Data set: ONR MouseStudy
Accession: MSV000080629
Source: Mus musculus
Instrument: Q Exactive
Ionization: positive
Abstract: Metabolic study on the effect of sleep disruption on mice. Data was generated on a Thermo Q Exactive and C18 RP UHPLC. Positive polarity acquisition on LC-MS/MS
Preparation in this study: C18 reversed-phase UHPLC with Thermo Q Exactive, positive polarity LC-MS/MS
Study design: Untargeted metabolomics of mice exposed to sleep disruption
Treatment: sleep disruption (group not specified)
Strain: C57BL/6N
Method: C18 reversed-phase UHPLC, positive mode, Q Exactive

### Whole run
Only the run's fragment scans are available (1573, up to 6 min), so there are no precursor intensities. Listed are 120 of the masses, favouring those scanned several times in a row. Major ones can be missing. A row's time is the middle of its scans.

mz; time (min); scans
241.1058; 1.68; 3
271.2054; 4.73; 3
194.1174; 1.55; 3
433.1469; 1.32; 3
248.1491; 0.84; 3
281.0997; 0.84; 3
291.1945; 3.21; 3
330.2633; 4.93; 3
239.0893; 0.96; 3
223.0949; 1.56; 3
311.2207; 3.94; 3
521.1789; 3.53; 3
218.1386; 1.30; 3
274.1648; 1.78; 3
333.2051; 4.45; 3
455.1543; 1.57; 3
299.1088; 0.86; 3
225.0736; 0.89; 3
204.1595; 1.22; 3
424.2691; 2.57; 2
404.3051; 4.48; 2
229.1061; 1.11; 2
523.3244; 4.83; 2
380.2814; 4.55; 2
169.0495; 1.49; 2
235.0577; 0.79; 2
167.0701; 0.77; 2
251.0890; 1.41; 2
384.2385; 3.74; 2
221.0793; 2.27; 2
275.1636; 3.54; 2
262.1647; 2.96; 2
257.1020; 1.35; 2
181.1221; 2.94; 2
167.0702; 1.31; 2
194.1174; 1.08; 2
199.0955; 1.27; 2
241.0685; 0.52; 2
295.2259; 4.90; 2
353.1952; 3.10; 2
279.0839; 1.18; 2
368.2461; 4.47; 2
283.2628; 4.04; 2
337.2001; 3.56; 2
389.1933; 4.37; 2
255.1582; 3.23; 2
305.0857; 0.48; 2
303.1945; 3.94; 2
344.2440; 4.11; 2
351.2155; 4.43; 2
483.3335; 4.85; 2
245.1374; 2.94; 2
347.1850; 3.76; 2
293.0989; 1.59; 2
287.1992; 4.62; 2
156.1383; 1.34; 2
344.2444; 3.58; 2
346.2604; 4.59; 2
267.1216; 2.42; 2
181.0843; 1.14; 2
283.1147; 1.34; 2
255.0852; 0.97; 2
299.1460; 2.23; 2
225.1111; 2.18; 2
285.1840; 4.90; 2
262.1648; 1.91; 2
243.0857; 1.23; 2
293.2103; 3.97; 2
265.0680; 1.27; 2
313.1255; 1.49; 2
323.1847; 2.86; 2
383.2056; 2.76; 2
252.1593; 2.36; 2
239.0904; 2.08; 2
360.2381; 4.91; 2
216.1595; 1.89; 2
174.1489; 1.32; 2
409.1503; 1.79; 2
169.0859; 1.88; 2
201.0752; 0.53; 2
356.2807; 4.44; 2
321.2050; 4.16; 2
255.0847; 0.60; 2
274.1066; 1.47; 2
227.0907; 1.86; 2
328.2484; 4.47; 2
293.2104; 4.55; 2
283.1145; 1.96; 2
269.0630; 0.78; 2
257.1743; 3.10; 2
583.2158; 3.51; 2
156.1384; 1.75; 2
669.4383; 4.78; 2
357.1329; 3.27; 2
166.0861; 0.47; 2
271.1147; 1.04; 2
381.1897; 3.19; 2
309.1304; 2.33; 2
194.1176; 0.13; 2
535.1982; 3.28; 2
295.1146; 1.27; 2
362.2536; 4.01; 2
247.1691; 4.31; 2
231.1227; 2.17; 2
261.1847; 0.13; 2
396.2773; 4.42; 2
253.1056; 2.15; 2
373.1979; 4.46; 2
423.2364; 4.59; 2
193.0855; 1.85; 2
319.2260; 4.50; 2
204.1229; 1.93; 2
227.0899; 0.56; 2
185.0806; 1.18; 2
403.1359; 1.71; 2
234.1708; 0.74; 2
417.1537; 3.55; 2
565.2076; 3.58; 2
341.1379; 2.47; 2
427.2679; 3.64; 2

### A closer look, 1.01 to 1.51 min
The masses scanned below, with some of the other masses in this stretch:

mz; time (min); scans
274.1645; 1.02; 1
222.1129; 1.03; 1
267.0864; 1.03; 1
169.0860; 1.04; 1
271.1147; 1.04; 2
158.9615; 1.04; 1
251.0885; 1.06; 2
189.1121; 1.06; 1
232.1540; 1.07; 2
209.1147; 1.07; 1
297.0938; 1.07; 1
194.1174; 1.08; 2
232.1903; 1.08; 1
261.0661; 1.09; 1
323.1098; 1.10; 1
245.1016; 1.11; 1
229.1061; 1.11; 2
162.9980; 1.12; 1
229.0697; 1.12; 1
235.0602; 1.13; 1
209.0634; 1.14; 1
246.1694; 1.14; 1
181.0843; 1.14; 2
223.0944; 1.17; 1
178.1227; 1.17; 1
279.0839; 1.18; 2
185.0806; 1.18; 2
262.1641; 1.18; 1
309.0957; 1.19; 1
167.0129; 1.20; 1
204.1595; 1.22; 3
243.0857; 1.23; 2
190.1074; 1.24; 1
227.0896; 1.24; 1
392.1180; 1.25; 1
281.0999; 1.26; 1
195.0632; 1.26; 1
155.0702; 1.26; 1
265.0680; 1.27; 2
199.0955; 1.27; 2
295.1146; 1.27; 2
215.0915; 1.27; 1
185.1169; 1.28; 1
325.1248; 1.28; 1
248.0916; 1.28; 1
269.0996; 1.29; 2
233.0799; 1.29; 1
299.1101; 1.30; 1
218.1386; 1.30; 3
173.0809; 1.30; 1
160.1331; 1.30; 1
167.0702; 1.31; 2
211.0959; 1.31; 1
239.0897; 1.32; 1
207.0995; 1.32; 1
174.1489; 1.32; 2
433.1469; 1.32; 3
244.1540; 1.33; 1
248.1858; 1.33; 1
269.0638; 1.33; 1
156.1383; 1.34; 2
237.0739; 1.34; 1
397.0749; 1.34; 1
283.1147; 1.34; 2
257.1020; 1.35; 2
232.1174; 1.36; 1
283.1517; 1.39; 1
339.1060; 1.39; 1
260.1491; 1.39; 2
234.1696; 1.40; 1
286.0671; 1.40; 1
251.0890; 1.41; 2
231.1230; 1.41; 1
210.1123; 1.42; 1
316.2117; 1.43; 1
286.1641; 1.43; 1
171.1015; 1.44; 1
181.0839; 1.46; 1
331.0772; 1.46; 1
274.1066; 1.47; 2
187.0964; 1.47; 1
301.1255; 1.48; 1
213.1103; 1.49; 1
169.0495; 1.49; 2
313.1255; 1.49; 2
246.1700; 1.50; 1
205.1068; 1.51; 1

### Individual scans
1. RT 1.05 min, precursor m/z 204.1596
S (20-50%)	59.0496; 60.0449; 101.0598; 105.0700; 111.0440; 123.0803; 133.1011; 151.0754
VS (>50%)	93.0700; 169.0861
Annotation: Fragments: 123.0803 C8H11O+, 111.0440 C6H7O2+, 105.0700 C8H9+, 101.0598 C5H9O2+, 93.0700 C7H9+, 59.0496 C3H7O+. Best ion formula, uncertain: C10H22NO3+.

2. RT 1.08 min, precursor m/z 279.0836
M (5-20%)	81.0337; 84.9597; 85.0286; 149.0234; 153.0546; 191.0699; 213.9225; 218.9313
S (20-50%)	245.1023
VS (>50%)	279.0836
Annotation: By mass alone: 85.0286 C4H5O2+.

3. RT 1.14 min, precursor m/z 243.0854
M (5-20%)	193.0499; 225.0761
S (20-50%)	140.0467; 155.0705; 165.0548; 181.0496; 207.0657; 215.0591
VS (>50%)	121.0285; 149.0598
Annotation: Mass differences fit H2O to 225.0761, 2 H2O to 207.0657. C11H15O6+; most likely C11H14O6 as [M+H]+. No structure assigned. This scan alone may not settle the call.

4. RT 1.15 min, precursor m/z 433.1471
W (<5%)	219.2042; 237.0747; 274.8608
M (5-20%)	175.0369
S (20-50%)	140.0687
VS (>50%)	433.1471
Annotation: Best ion formula, uncertain: C18H26KN4O6+. This ion alone may not settle the call.

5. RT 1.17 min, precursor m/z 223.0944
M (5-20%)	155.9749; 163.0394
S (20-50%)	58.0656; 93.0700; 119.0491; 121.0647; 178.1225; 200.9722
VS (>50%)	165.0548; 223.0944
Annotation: Assigned product ions: 121.0647 C8H9O+, 119.0491 C8H7O+, 93.0700 C7H9+. C10H16NaO4+; most likely C10H16O4 as [M+Na]+. No structure assigned.

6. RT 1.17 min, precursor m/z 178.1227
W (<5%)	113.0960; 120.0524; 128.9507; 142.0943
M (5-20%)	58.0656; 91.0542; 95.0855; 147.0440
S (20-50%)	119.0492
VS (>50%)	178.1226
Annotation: The ion is C11H16NO+.
Structure candidates for C11H16NO [M]+, most likely first:
  (3-formylphenyl)methyl-trimethylazanium, C[N+](C)(C)Cc1cccc(C=O)c1: 0.33
  (2-formylphenyl)methyl-trimethylazanium, C[N+](C)(C)Cc1ccccc1C=O: 0.27
  trimethyl(phenacyl)azanium, C[N+](C)(C)CC(=O)c1ccccc1: 0.16
  (4-formylphenyl)methyl-trimethylazanium, C[N+](C)(C)Cc1ccc(C=O)cc1: 0.04
  not listed: 0.20

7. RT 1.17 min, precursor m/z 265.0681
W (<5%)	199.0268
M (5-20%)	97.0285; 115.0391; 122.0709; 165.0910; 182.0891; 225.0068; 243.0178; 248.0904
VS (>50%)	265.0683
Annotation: Comes out with scan 3, and the two masses fit one molecule, C11H14O6, as [M+H]+ there and [M+Na]+ here. The ion is then C11H14NaO6+.

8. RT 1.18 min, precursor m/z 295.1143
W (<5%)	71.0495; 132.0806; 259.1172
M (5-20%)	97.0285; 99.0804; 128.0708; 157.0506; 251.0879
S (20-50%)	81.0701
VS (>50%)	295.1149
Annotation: Best ion formula, uncertain: C13H20NaO6+. This ion alone may not settle the call.

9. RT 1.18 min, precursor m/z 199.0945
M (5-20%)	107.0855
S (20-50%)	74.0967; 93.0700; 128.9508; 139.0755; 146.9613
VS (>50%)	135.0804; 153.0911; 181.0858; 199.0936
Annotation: No annotation.

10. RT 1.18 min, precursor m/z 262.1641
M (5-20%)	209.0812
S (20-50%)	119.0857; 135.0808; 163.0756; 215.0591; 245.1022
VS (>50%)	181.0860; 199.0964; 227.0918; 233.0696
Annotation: Best ion formula, uncertain: C12H24NO5+. The call may need more than this one scan.

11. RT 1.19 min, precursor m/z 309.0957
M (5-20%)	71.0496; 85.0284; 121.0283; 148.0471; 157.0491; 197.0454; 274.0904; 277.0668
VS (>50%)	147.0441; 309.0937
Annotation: Mass differences fit C6H10O5 to 147.0441. By mass alone: 85.0284 C4H5O2+. Tentative formulas, best first: C9H18N4O6P+ 0.09.

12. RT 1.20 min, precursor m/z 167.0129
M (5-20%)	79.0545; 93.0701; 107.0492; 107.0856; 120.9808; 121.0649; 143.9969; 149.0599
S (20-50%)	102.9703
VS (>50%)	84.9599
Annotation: Probably not a sample metabolite as such: calcium adduct ion, CaC5H7N2O2+.

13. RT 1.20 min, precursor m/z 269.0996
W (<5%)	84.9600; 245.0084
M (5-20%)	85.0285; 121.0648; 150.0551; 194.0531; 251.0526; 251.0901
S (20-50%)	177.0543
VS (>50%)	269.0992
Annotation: Mass differences fit H2O to 251.0901. By mass alone: 85.0285 C4H5O2+.

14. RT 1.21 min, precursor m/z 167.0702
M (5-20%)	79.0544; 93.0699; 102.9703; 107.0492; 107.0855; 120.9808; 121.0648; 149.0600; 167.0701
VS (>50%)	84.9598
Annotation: Mass differences fit CH2O2 to 121.0648. Fragment formulas: 149.0600 C9H9O2+, 121.0648 C8H9O+, 93.0699 C7H9+. The ion is C9H11O3+. Some main peaks are unassigned, so the spectrum may be mixed.

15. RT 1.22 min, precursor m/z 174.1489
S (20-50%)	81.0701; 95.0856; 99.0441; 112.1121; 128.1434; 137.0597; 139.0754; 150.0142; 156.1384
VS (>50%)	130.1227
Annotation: Fragment formulas: 156.1384 C9H18NO+, 130.1227 C7H16NO+, 128.1434 C8H18N+, 112.1121 C7H14N+, 95.0856 C7H11+, 81.0701 C6H9+. C9H20NO2+; most likely C9H19NO2 as [M+H]+. No structure assigned.

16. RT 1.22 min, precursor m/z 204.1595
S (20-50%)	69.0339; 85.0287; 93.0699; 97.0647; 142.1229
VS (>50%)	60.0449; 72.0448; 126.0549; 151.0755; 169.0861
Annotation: Fragments: 97.0647 C6H9O+, 69.0339 C4H5O+. Best ion formula, uncertain: C10H22NO3+.

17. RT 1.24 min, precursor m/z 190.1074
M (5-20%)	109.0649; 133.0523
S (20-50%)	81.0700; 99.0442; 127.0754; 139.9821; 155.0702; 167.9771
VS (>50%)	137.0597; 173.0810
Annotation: Fragment formulas: 173.0810 C8H13O4+, 155.0702 C8H11O3+, 137.0597 C8H9O2+, 81.0700 C6H9+. C8H16NO4+; most likely C8H12O4 as [M+NH4]+. No structure assigned.

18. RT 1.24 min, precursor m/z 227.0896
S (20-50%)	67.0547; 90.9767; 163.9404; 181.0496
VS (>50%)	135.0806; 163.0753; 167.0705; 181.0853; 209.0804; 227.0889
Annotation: Mass differences fit H2O to 209.0804, CH2O2 to 181.0853, CH2O2 + H2O to 163.0753. Tentative formulas, best first: C11H15O5+ 0.87. The first would be C11H14O5 as [M+H]+. Assuming C11H15O5+: peaks explained: 167.0705 C9H11O3+, 163.0753 C10H11O2+, 135.0806 C9H11O+. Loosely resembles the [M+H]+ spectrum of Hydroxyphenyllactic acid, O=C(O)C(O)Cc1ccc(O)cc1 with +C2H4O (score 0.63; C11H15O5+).

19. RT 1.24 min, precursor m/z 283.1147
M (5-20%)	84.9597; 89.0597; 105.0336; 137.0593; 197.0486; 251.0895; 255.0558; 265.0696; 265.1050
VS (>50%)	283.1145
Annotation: Mass differences fit H2O to 265.1050, CH4O to 251.0895. Fragment formulas: 265.1050 C12H18NaO5+, 251.0895 C11H16NaO5+, 137.0593 C8H9O2+, 105.0336 C7H5O+. Best ion formula, uncertain: C12H20NaO6+.

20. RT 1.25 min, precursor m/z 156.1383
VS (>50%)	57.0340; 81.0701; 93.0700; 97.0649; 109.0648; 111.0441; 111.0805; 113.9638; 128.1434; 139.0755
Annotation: Comes out with scan 15, and together they fit one molecule, C9H19NO2, as [M+H]+ there and [M+H-H2O]+ here. The ion is then C9H18NO+.

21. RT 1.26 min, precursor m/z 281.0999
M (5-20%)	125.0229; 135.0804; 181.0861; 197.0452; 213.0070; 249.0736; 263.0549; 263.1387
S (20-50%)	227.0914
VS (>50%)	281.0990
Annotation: Mass differences fit CH4O to 249.0736.

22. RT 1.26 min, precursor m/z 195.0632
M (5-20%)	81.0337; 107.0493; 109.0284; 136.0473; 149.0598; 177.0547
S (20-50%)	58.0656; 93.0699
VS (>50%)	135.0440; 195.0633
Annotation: Elutes with scan 17, and together they fit one molecule, C8H12O4, as [M+NH4]+ there and [M+Na]+ here. The ion is then C8H12NaO4+.

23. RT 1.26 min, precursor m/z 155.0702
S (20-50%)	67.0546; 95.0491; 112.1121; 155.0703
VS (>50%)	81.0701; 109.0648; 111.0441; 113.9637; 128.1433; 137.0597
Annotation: Comes out with scan 17, and the two masses fit one molecule, C8H12O4, as [M+NH4]+ there and [M+H-H2O]+ here. So this ion is probably C8H11O3+.

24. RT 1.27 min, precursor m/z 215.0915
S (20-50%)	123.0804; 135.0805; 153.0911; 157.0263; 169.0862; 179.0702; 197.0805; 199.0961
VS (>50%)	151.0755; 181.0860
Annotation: Fragments: 197.0805 C10H13O4+, 179.0702 C10H11O3+, 169.0862 C9H13O3+, 151.0755 C9H11O2+, 135.0805 C9H11O+, 123.0804 C8H11O+. The ion is C10H15O5+.

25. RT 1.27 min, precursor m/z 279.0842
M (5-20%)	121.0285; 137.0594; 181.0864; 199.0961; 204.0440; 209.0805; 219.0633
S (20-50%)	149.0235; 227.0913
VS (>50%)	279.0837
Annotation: Mass differences fit C2H4O2 to 219.0633.

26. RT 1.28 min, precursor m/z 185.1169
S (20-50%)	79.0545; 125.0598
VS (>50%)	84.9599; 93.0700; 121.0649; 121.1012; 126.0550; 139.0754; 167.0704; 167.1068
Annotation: Assigned ions: 167.1068 C10H15O2+, 139.0754 C8H11O2+, 125.0598 C7H9O2+, 121.0649 C8H9O+, 93.0700 C7H9+, 79.0545 C6H7+. C10H17O3+; most likely C10H16O3 as [M+H]+. No structure assigned.

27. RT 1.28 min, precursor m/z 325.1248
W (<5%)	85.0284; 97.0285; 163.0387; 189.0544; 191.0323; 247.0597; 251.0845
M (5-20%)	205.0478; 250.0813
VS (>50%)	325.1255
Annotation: C14H22NaO7+; most likely C14H22O7 as [M+Na]+. No structure assigned.

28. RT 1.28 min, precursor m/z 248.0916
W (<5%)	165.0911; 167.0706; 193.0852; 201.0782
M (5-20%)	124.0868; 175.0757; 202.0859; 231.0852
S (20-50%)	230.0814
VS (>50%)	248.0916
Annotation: Fragments: 230.0814 C13H12NO3+, 202.0859 C12H12NO2+, 175.0757 C11H11O2+, 165.0911 C10H13O2+. The ion is C13H14NO4+.

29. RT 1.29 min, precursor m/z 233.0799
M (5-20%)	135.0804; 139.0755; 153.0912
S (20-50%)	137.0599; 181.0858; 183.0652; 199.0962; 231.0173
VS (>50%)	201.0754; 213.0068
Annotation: Fragments: 183.0652 C9H11O4+, 137.0599 C8H9O2+. Best ion formula, uncertain: C13H13O4+. Some main peaks are unassigned, so the spectrum may be mixed.

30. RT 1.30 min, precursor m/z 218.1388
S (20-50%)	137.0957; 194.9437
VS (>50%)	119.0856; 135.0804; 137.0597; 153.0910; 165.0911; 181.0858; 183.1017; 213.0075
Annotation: Peaks explained: 183.1017 C10H15O3+, 153.0910 C9H13O2+, 137.0597 C8H9O2+, 135.0804 C9H11O+. C10H20NO4+; most likely C10H16O4 as [M+NH4]+. No structure assigned.

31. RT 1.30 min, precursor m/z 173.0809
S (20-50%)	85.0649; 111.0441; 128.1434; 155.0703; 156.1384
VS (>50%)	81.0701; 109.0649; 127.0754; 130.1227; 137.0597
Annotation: Elutes with scan 17, and the two masses fit one molecule, C8H12O4, as [M+NH4]+ there and [M+H]+ here. That would make the ion C8H13O4+.

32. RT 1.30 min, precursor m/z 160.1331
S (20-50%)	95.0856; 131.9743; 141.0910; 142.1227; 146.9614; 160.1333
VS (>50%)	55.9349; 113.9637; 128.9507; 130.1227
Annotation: Mass differences fit H2O to 142.1227, CH2O to 130.1227. Peaks explained: 130.1227 C7H16NO+, 95.0856 C7H11+. The ion is C8H18NO2+. Some main peaks are unassigned, so the spectrum may be mixed.

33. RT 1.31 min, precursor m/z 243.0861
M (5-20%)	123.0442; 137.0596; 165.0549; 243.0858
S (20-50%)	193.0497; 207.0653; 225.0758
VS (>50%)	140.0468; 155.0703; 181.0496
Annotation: Assigned ions: 225.0758 C11H13O5+, 207.0653 C11H11O4+, 193.0497 C10H9O4+, 181.0496 C9H9O4+, 165.0549 C9H9O3+, 155.0703 C8H11O3+. C11H15O6+; most likely C11H14O6 as [M+H]+. No structure assigned. Class: Organooxygen compounds.
Structure candidates for C11H14O6 [M+H]+, most likely first:
  2,3-dihydroxy-1-(4-hydroxy-3,5-dimethoxyphenyl)propan-1-one, COc1cc(C(=O)C(O)CO)cc(OC)c1O: 0.48
  methyl 2-hydroxy-2-(4-hydroxy-3,5-dimethoxyphenyl)acetate, COC(=O)C(O)c1cc(OC)c(O)c(OC)c1: 0.04
  not listed: 0.48

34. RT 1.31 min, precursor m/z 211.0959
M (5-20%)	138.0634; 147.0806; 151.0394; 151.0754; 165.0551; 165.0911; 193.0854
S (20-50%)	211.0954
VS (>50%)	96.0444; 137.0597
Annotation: Mass differences fit CH2O2 to 165.0911, C2H6O to 165.0551, C2H4O2 to 151.0754, CH2O2 + H2O to 147.0806. The ion is C11H15O4+. This scan alone may not settle the call.

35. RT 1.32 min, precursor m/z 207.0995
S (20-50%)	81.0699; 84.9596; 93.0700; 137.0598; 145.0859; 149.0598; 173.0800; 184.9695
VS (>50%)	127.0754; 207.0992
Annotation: Comes out with scan 26, and together they fit one molecule, C10H16O3, as [M+H]+ there and [M+Na]+ here. From this scan alone: By mass alone: 93.0700 C7H9+, 81.0699 C6H9+.

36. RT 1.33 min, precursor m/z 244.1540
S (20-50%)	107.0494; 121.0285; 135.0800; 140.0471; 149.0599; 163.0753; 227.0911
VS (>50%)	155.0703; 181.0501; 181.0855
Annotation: Fragment formulas: 181.0855 C10H13O3+, 155.0703 C8H11O3+. C12H22NO4+; most likely C12H18O4 as [M+NH4]+. No structure assigned.

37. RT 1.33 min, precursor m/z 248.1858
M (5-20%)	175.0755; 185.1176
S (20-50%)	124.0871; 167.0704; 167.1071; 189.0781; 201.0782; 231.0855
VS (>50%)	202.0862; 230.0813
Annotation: Best ion formula, uncertain: C12H26NO4+. This scan alone may not settle the call.

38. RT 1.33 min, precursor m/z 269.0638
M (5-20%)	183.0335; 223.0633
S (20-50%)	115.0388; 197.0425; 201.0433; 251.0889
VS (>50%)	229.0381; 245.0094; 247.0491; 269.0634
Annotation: By mass alone: 115.0388 C5H7O3+.

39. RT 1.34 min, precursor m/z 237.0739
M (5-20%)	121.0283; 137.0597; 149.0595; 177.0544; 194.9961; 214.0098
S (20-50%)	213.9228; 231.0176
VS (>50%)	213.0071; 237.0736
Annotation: Mass differences fit C2H4O2 to 177.0544. The ion is C12H13O5+. This scan alone may not settle the call.

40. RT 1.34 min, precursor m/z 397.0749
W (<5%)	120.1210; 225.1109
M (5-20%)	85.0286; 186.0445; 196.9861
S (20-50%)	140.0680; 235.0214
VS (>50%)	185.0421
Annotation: Mass differences fit C6H10O5 to 235.0214. By mass alone: 85.0286 C4H5O2+.

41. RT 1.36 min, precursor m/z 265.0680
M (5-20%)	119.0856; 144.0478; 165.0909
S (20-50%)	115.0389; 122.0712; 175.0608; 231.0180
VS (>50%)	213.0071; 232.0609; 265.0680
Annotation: This mass peaks at the same time as that of scan 3, and the two masses fit one molecule, C11H14O6, as [M+H]+ there and [M+Na]+ here. Without that clue: By mass alone: 115.0389 C5H7O3+.

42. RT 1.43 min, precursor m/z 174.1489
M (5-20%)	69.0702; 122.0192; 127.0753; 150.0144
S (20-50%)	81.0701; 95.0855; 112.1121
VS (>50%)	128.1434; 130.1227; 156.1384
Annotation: C9H20NO2+; most likely C9H19NO2 as [M+H]+. No structure assigned.

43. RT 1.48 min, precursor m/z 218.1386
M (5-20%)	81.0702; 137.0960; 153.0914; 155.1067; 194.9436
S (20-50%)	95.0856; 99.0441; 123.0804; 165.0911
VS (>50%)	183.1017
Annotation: Assigned ions: 183.1017 C10H15O3+, 165.0911 C10H13O2+. The ion is C10H20NO4+.

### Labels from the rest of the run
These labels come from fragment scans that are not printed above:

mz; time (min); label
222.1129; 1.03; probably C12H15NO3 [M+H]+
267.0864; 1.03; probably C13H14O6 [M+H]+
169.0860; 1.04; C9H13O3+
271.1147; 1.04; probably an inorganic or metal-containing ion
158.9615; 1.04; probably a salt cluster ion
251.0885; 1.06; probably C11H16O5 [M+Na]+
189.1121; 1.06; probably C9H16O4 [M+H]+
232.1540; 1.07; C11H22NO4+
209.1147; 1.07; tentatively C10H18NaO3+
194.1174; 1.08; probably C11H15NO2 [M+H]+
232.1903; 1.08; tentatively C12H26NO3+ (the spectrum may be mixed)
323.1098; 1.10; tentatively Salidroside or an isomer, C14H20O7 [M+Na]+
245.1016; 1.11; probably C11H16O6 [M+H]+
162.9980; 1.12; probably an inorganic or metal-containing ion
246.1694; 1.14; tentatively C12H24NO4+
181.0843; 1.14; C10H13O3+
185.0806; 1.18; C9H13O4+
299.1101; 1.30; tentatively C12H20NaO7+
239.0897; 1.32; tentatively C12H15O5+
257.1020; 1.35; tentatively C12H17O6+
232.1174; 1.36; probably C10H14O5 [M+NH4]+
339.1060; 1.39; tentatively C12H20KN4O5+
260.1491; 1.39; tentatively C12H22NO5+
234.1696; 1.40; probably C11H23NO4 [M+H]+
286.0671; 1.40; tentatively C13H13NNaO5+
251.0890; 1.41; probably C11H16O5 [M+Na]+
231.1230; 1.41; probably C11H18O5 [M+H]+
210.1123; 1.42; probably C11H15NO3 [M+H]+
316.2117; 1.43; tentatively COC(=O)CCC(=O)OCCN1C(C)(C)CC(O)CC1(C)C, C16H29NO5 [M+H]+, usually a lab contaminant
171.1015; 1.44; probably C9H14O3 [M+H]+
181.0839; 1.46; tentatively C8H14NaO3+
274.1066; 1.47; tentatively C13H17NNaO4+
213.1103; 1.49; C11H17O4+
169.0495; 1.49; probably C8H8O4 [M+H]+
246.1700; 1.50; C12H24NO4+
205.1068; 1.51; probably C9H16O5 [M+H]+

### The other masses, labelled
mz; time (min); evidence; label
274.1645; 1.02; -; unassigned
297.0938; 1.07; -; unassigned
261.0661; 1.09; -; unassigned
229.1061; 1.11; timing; probably [M+H]+ of the molecule that gives 251.0885 (C11H16O5)
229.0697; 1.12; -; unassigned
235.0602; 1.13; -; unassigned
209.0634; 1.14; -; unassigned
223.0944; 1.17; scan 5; probably C10H16O4 [M+Na]+
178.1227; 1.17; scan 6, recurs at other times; C11H16NO+ (perhaps background, or a peak's tail)
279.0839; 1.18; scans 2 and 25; unassigned
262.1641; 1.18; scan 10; tentatively C12H24NO5+
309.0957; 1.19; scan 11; unassigned
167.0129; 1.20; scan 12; probably a calcium adduct ion
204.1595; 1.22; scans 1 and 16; tentatively C10H22NO3+
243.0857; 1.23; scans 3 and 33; probably C11H14O6 [M+H]+
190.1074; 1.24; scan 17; probably C8H12O4 [M+NH4]+
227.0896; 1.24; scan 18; unassigned
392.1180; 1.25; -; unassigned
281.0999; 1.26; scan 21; unassigned
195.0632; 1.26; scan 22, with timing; probably [M+Na]+ of the molecule that gives 190.1074 (C8H12O4)
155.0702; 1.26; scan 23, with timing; probably [M+H-H2O]+ of the molecule that gives 190.1074 (C8H12O4)
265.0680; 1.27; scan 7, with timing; probably [M+Na]+ of the molecule that gives 243.0857 (C11H14O6)
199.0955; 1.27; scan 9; unassigned
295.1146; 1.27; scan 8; tentatively C13H20NaO6+
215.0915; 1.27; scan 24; C10H15O5+
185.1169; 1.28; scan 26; probably C10H16O3 [M+H]+
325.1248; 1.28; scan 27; probably C14H22O7 [M+Na]+
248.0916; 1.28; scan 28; C13H14NO4+
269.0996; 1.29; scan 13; unassigned
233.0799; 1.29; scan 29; tentatively C13H13O4+ (the spectrum may be mixed)
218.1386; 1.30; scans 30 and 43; probably C10H16O4 [M+NH4]+
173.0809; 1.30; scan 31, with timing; probably [M+H]+ of the molecule that gives 190.1074 (C8H12O4)
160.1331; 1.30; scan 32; probably C8H18NO2+ (the spectrum may be mixed)
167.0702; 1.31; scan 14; probably C9H11O3+ (the spectrum may be mixed)
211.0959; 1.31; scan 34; probably C11H15O4+
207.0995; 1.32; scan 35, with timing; probably [M+Na]+ of the molecule that gives 185.1169 (C10H16O3)
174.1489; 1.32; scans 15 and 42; probably C9H19NO2 [M+H]+
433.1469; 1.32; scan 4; tentatively C18H26KN4O6+
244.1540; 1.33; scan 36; probably C12H18O4 [M+NH4]+
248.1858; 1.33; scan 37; tentatively C12H26NO4+
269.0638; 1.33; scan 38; unassigned
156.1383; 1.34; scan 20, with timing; probably [M+H-H2O]+ of the molecule that gives 174.1489 (C9H19NO2)
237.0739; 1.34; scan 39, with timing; probably C12H13O5+, though it may just be [M+Na]+ of the molecule that gives 232.1174 (C10H14O5)
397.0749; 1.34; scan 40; unassigned
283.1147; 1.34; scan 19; tentatively C12H20NaO6+
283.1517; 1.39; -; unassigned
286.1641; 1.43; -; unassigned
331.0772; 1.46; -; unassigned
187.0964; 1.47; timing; probably [M+H-H2O]+ of the molecule that gives 205.1068 (C9H16O5)
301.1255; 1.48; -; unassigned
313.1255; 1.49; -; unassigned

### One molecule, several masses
- At 1.06 min, 2 masses probably come from one molecule, C11H16O5: 251.0885 [M+Na]+ and 229.1061 [M+H]+.
- At 1.23 min, 2 masses probably come from one molecule, C11H14O6: 243.0857 [M+H]+ and 265.0680 [M+Na]+.
- At 1.24 min, 4 masses probably come from one molecule, C8H12O4: 190.1074 [M+NH4]+, 173.0809 [M+H]+, 195.0632 [M+Na]+ and 155.0702 [M+H-H2O]+.
- At 1.28 min, 2 masses probably come from one molecule, C10H16O3: 185.1169 [M+H]+ and 207.0995 [M+Na]+.
- At 1.32 min, 2 masses probably come from one molecule, C9H19NO2: 174.1489 [M+H]+ and 156.1383 [M+H-H2O]+.
- At 1.51 min, 2 masses probably come from one molecule, C9H16O5: 205.1068 [M+H]+ and 187.0964 [M+H-H2O]+.